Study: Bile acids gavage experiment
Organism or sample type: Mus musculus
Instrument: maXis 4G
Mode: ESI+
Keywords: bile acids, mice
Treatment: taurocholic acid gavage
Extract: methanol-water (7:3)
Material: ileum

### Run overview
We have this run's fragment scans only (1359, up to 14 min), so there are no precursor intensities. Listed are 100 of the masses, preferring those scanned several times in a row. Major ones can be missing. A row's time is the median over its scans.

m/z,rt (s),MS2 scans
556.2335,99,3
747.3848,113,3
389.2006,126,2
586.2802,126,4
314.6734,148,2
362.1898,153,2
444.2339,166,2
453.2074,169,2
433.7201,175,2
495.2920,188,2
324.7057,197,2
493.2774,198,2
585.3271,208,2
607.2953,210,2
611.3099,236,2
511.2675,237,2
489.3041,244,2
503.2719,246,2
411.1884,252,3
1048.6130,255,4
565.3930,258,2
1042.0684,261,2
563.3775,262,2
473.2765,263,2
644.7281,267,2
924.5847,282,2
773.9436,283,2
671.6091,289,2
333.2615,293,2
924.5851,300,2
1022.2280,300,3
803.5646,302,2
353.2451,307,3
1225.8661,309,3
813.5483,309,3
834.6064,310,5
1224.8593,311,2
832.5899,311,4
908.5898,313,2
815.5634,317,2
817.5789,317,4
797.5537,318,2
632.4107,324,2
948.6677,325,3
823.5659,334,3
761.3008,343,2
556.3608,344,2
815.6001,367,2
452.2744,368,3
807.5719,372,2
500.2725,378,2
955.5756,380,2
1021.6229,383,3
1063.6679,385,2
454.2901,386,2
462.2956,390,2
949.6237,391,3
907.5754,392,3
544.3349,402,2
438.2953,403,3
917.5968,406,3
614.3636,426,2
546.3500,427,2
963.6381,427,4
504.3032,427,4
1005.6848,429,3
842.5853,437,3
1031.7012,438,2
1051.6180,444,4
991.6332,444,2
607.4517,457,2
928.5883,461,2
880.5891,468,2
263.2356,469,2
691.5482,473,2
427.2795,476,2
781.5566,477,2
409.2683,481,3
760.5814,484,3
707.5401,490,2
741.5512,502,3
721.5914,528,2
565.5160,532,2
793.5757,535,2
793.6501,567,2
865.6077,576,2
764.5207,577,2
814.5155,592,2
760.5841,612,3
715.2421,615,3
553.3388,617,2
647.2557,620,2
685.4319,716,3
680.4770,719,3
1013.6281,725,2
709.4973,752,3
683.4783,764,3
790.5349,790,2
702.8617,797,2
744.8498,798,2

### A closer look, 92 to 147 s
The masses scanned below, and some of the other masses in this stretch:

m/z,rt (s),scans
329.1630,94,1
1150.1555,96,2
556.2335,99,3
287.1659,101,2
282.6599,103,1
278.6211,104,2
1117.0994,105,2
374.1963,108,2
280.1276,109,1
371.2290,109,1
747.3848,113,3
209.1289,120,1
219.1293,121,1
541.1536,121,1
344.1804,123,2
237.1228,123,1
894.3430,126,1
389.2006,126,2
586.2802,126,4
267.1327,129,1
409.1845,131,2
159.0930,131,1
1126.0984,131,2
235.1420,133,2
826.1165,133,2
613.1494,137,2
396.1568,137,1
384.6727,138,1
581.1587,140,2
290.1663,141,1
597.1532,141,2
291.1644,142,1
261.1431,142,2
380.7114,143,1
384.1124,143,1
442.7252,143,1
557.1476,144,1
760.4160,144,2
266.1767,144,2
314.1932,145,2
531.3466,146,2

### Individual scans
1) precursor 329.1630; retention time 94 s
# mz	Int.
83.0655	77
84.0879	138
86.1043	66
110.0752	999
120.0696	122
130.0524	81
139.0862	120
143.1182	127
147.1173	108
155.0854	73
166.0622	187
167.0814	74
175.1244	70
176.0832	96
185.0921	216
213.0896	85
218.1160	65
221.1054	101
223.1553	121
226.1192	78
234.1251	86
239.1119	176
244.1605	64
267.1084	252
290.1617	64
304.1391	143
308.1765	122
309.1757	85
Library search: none. Formula: undetermined. Low-mass fragments fit 155.0854 C12H11+, 147.1173 C11H15+, 143.1182 C7H15N2O+.

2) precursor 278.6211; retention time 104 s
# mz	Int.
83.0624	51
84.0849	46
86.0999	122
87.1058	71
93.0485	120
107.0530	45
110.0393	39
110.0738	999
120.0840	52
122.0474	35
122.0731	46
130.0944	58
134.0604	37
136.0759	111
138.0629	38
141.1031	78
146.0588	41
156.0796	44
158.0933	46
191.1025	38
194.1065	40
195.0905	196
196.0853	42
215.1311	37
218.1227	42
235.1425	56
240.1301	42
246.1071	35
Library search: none. Formula: undetermined.

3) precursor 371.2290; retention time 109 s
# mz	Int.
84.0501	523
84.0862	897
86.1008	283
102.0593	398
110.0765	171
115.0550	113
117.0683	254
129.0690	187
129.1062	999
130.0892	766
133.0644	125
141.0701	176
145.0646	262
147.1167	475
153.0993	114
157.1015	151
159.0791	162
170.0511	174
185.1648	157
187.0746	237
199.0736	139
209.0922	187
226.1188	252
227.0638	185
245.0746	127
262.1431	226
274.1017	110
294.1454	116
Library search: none. Formula: undetermined. Low-mass fragments fit 157.1015 C12H13+, 147.1167 C11H15+, 141.0701 C11H9+, 115.0550 C9H7+.

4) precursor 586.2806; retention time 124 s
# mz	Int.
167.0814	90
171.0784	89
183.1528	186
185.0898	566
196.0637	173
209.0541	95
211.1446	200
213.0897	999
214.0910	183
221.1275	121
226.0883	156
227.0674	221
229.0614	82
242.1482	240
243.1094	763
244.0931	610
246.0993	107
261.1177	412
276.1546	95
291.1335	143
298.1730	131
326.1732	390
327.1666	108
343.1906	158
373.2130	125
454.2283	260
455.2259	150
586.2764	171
Ion C24H40N7O10+, likely [M+H]+ of C24H39N7O10; structure open.
Peak assignments: 298.1730: C9H24N5O6+; 291.1335: C15H19N2O4+; 261.1177: C7H15N7O4+•; 243.1094: C9H15N4O4+; 242.1482: C9H18N6O2+•; 229.0614: C12H9N2O3+; 221.1275: C10H15N5O+•; 213.0897: C12H11N3O+•; 211.1446: C11H19N2O2+; 196.0637: C12H8N2O+•; 167.0814: C8H11N2O2+
Structure candidates for C24H39N7O10 [M+H]+, most likely first: CC(C)CC(NC(=O)C1CCCN1C(=O)C(N)CC(=O)O)C(=O)NC(CCC(N)=O)C(=O)NC(CC(N)=O)C(=O)O (in silico): 0.12; other: 0.88

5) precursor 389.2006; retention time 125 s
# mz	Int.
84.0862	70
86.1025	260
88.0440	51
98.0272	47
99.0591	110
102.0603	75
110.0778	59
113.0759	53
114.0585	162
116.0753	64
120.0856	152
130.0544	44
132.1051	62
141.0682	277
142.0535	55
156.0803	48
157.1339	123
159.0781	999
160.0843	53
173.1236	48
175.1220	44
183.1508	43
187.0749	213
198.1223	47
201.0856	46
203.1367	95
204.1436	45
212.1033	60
The ion is C16H29N4O7+. A better scan would help confirm this.

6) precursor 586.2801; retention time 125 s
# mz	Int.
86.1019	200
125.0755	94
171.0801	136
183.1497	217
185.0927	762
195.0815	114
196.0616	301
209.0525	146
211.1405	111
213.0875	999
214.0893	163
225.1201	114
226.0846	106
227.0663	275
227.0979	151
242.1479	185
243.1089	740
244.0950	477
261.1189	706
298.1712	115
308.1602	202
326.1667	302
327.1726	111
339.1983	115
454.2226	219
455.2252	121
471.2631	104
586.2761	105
Ion C24H40N7O10+, likely [M+H]+ of C24H39N7O10; structure open.
Peak assignments: 455.2252: C19H31N6O7+; 454.2226: C22H28N7O4+; 339.1983: C11H27N6O6+; 326.1667: C10H24N5O7+; 308.1602: C15H22N3O4+; 298.1712: C9H24N5O6+; 261.1189: C9H17N4O5+; 244.0950: C10H10N7O+; 242.1479: C9H18N6O2+•; 227.0979: C5H15N4O6+; 227.0663: C9H11N2O5+; 226.0846: C10H8N7+; 225.1201: C6H17N4O5+; 211.1405: C6H19N4O4+; 209.0525: C4H9N4O6+; 195.0815: C14H11O+; 185.0927: C8H13N2O3+; 183.1497: C10H19N2O+; 171.0801: C12H11O+
Structure candidates for C24H39N7O10 [M+H]+, most likely first: CC(C)CC(NC(=O)C1CCCN1C(=O)C(N)CC(=O)O)C(=O)NC(CCC(N)=O)C(=O)NC(CC(N)=O)C(=O)O (in silico): 0.12; other: 0.88

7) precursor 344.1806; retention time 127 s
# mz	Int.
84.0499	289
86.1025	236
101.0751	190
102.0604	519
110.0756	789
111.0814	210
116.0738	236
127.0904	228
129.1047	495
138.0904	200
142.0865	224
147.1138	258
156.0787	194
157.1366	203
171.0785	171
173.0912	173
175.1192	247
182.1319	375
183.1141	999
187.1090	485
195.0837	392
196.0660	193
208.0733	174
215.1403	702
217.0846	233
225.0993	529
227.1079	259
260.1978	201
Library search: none. Formula: undetermined. Losses from the precursor: C5H7NO3 to 215.1403. Low-mass fragments fit 142.0865 C7H12NO2+.

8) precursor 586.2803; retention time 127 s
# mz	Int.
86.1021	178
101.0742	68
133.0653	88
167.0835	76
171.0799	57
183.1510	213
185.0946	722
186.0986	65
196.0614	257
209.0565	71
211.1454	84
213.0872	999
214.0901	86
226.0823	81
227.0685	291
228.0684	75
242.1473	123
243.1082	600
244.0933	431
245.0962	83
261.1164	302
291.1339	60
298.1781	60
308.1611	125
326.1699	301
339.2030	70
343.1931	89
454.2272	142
Ion C24H40N7O10+, likely [M+H]+ of C24H39N7O10; structure open.
Peak assignments: 454.2272: C15H32N7O9+; 298.1781: C15H20N7+; 291.1339: C15H19N2O4+; 242.1473: C6H20N5O5+; 227.0685: C10H7N6O+; 226.0823: C9H12N3O4+; 213.0872: C9H13N2O4+; 211.1454: C11H19N2O2+; 185.0946: C11H11N3+•; 171.0799: C12H11O+; 133.0653: C9H9O+
Structure candidates for C24H39N7O10 [M+H]+, most likely first: CC(C)CC(NC(=O)C1CCCN1C(=O)C(N)CC(=O)O)C(=O)NC(CCC(N)=O)C(=O)NC(CC(N)=O)C(=O)O (in silico): 0.12; other: 0.88

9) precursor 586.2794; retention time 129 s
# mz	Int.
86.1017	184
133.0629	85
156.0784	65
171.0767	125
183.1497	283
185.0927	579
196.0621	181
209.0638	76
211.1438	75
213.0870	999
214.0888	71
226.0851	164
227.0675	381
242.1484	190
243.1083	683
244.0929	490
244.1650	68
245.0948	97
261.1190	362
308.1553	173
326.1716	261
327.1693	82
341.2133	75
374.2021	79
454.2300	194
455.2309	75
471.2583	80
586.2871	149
Ion C24H40N7O10+, likely [M+H]+ of C24H39N7O10; structure open. Class: Polypeptides.
Peak assignments: 586.2871: C24H40N7O10+ precursor; 454.2300: C20H32N5O7+; 326.1716: C15H24N3O5+; 308.1553: C10H22N5O6+; 261.1190: C9H17N4O5+; 244.1650: C11H22N3O3+; 244.0929: C9H14N3O5+; 242.1484: C9H18N6O2+•; 226.0851: C12H10N4O+•; 213.0870: C9H13N2O4+; 211.1438: C11H19N2O2+; 196.0621: C10H6N5+; 185.0927: C8H13N2O3+; 183.1497: C10H19N2O+; 171.0767: C7H11N2O3+
Structure candidates for C24H39N7O10 [M+H]+, most likely first: CC(C)CC(NC(=O)C1CCCN1C(=O)C(N)CC(=O)O)C(=O)NC(CCC(N)=O)C(=O)NC(CC(N)=O)C(=O)O (in silico): 0.12; other: 0.88

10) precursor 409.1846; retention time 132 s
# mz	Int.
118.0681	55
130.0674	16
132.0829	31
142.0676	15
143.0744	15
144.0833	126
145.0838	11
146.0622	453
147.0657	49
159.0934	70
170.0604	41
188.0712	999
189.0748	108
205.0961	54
Ion C22H25N4O4+, likely [M+H]+ of C22H24N4O4; structure open. A better scan would help confirm this.
Peak assignments: 188.0712: C11H10NO2+; 170.0604: C11H8NO+

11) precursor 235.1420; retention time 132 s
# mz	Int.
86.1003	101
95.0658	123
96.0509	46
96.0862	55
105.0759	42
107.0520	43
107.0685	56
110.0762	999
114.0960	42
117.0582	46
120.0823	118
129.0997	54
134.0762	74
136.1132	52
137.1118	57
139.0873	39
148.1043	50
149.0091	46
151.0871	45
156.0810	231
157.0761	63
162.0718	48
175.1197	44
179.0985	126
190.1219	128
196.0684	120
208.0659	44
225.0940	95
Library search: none. Formula: undetermined. Losses from the precursor: CH3NO to 190.1219.

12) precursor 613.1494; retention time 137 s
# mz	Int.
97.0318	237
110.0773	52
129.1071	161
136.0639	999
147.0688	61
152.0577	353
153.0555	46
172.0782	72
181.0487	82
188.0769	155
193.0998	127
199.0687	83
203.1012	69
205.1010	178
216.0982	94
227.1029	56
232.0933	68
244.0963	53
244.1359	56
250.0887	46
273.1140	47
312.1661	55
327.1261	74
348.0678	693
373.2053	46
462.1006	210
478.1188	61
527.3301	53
Ion C20H26N10O11P+, likely [M+H]+ of C20H25N10O11P; structure open.
Peak assignments: 193.0998: C8H18O3P+; 153.0555: C8H9O3+
Structure candidates for C20H25N10O11P [M+H]+, most likely first: Nc1nc2c(ncn2C2OC(COP(=O)(O)OC3C(CO)OC(n4cnc5c(N)ncnc54)C3O)C(O)C2O)c(=O)[nH]1: 0.21; Nc1nc2c(ncn2C2OC(CO)C(OP(=O)(O)OCC3OC(n4cnc5c(N)ncnc54)C(O)C3O)C2O)c(=O)[nH]1: 0.18; Nc1nc2c(ncn2C2OC(CO)C(O)C2OP(=O)(O)OCC2OC(n3cnc4c(N)ncnc43)C(O)C2O)c(=O)[nH]1: 0.15; COC1OC(n2cnc3c(=O)[nH]c(N)nc32)C(O)C1OP(=O)(O)OCC1OC(n2cnc3c(N)ncnc32)C(O)C1O: 0.03; other: 0.43

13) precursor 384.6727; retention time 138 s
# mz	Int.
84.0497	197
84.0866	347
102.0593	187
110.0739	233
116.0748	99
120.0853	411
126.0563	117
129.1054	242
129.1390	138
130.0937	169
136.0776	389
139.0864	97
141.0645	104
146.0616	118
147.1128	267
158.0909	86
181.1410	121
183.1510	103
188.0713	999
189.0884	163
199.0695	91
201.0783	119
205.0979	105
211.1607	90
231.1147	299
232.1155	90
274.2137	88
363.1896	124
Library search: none. Formula: undetermined. Low-mass fragments fit 147.1128 C6H15N2O2+, 129.1390 C7H17N2+.

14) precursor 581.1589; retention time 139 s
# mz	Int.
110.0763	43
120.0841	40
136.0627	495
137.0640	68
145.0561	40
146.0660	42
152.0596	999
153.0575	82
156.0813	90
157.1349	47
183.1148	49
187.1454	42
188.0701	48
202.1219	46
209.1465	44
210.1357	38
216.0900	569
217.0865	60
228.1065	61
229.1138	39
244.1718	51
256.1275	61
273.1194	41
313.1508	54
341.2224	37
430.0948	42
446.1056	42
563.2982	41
Ion formula probably C20H26N10O9P+.
Peak assignments: 156.0813: C11H10N+
Structure candidates for C20H25N10O9P [M+H]+, most likely first: Nc1nc2c(ncn2C2CC(O)C(COP(=O)(O)OC3CC(n4cnc5c(N)ncnc54)OC3CO)O2)c(=O)[nH]1: 0.25; Nc1nc2c(ncn2C2CC(OP(=O)(O)OCC3OC(n4cnc5c(N)ncnc54)CC3O)C(CO)O2)c(=O)[nH]1: 0.13; Nc1ncc2ncn(C3CC(OP(=O)(O)OCC4OC(n5cnc6c(=O)[nH]c(N)nc65)CC4O)C(CO)O3)c2n1: 0.08; Nc1nc2c(ncn2C2OC(CO)CC2OP(=O)(O)OCC2OC(n3cnc4c(N)ncnc43)CC2O)c(=O)[nH]1: 0.03; Nc1nc2c(ncn2C2OC(COP(=O)(O)OC3CC(n4cnc5c(N)ncnc54)OC3CO)CC2O)c(=O)[nH]1: 0.03; other: 0.48

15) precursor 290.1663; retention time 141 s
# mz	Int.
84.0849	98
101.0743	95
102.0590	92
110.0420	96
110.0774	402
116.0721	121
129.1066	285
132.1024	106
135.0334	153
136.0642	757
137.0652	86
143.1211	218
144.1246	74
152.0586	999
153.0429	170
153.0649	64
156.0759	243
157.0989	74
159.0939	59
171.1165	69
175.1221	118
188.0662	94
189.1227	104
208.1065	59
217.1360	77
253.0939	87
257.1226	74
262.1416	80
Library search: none. Formula: undetermined. Low-mass fragments fit 171.1165 C13H15+.

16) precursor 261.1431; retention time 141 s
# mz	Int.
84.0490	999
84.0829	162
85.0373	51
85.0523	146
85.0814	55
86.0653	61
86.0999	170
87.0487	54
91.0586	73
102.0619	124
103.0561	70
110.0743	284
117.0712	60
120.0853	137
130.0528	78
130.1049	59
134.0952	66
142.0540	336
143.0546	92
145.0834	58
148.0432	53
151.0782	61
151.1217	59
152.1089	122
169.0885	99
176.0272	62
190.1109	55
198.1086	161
Ion formula probably C11H21N2O5+. Some main peaks are unassigned, so the spectrum may be mixed.

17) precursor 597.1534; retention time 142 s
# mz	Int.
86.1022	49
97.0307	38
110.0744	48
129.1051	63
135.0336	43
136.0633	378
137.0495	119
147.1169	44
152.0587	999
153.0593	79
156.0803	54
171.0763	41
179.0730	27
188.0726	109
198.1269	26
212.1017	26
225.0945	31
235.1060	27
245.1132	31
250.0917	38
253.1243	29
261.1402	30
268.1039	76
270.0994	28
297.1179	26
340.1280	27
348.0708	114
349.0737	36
Ion C20H26N10O10P+, likely [M+H]+ of C20H25N10O10P; structure open.
Peak assignments: 156.0803: C11H10N+; 147.1169: C11H15+
Structure candidates for C20H25N10O10P [M+H]+, most likely first: Nc1ncc2ncn(C3OC(COP(=O)(O)C4C(O)C(CO)OC4n4cnc5c(=O)[nH]c(N)nc54)C(O)C3O)c2n1: 0.10; Nc1nc2c(ncn2C2OC(CO)C(O)C2P(=O)(O)OCC2OC(n3cnc4c(N)ncnc43)C(O)C2O)c(=O)[nH]1: 0.07; Nc1nc2c(ncn2C2CC(O)C(COP(=O)(O)OC3CC(n4cnc5c(=O)[nH]c(N)nc54)OC3CO)O2)c(=O)[nH]1: 0.05; CC1OC(n2cnc3c(N)ncnc32)C(O)C1OP(=O)(O)OCC1OC(n2cnc3c(=O)[nH]c(N)nc32)C(O)C1O: 0.05; other: 0.73

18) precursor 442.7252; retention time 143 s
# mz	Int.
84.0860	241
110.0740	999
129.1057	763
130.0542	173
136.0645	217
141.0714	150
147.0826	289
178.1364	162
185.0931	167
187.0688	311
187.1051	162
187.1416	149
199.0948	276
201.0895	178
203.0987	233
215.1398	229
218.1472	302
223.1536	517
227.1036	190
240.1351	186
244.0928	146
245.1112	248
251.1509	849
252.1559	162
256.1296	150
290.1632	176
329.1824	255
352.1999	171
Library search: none. Formula: undetermined.

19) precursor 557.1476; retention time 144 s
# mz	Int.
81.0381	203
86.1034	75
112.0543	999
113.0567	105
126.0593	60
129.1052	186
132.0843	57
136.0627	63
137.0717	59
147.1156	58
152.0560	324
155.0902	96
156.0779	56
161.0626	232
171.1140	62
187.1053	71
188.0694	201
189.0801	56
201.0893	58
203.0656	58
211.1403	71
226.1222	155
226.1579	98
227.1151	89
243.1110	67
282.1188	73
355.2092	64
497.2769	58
Ion formula probably C19H26N8O10P+. Some main peaks are unassigned, so the spectrum may be mixed.

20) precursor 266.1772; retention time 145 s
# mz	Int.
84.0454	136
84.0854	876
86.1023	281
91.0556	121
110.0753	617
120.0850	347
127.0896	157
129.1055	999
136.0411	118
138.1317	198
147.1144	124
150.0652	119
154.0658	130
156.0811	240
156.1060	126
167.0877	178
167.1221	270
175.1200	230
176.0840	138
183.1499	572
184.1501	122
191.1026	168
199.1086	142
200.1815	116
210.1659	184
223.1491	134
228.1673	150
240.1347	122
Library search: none. Formula: undetermined.

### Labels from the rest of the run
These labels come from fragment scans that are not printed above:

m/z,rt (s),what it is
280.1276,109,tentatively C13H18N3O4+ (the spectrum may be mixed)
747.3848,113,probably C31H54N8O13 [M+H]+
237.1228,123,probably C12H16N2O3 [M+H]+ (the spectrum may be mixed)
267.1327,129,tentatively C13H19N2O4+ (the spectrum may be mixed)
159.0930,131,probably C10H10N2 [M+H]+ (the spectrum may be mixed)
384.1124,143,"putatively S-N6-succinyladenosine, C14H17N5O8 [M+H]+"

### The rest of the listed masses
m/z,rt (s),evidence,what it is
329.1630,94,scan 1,no label
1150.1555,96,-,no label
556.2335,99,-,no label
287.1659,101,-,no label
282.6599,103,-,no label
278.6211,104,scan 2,no label
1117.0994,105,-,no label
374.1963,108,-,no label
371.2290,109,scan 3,no label
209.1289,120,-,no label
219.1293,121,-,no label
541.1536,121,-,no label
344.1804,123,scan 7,no label
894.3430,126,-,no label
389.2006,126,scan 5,probably C16H29N4O7+
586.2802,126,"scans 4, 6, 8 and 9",probably C24H39N7O10 [M+H]+
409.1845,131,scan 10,probably C22H24N4O4 [M+H]+
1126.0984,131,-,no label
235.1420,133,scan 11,no label
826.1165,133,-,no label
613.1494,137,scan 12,probably C20H25N10O11P [M+H]+
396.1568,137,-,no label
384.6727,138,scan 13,no label
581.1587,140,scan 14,tentatively C20H26N10O9P+
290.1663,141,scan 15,no label
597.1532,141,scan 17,probably C20H25N10O10P [M+H]+
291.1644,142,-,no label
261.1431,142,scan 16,tentatively C11H21N2O5+ (the spectrum may be mixed)
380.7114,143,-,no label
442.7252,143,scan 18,no label
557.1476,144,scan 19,tentatively C19H26N8O10P+ (the spectrum may be mixed)
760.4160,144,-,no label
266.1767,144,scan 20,no label
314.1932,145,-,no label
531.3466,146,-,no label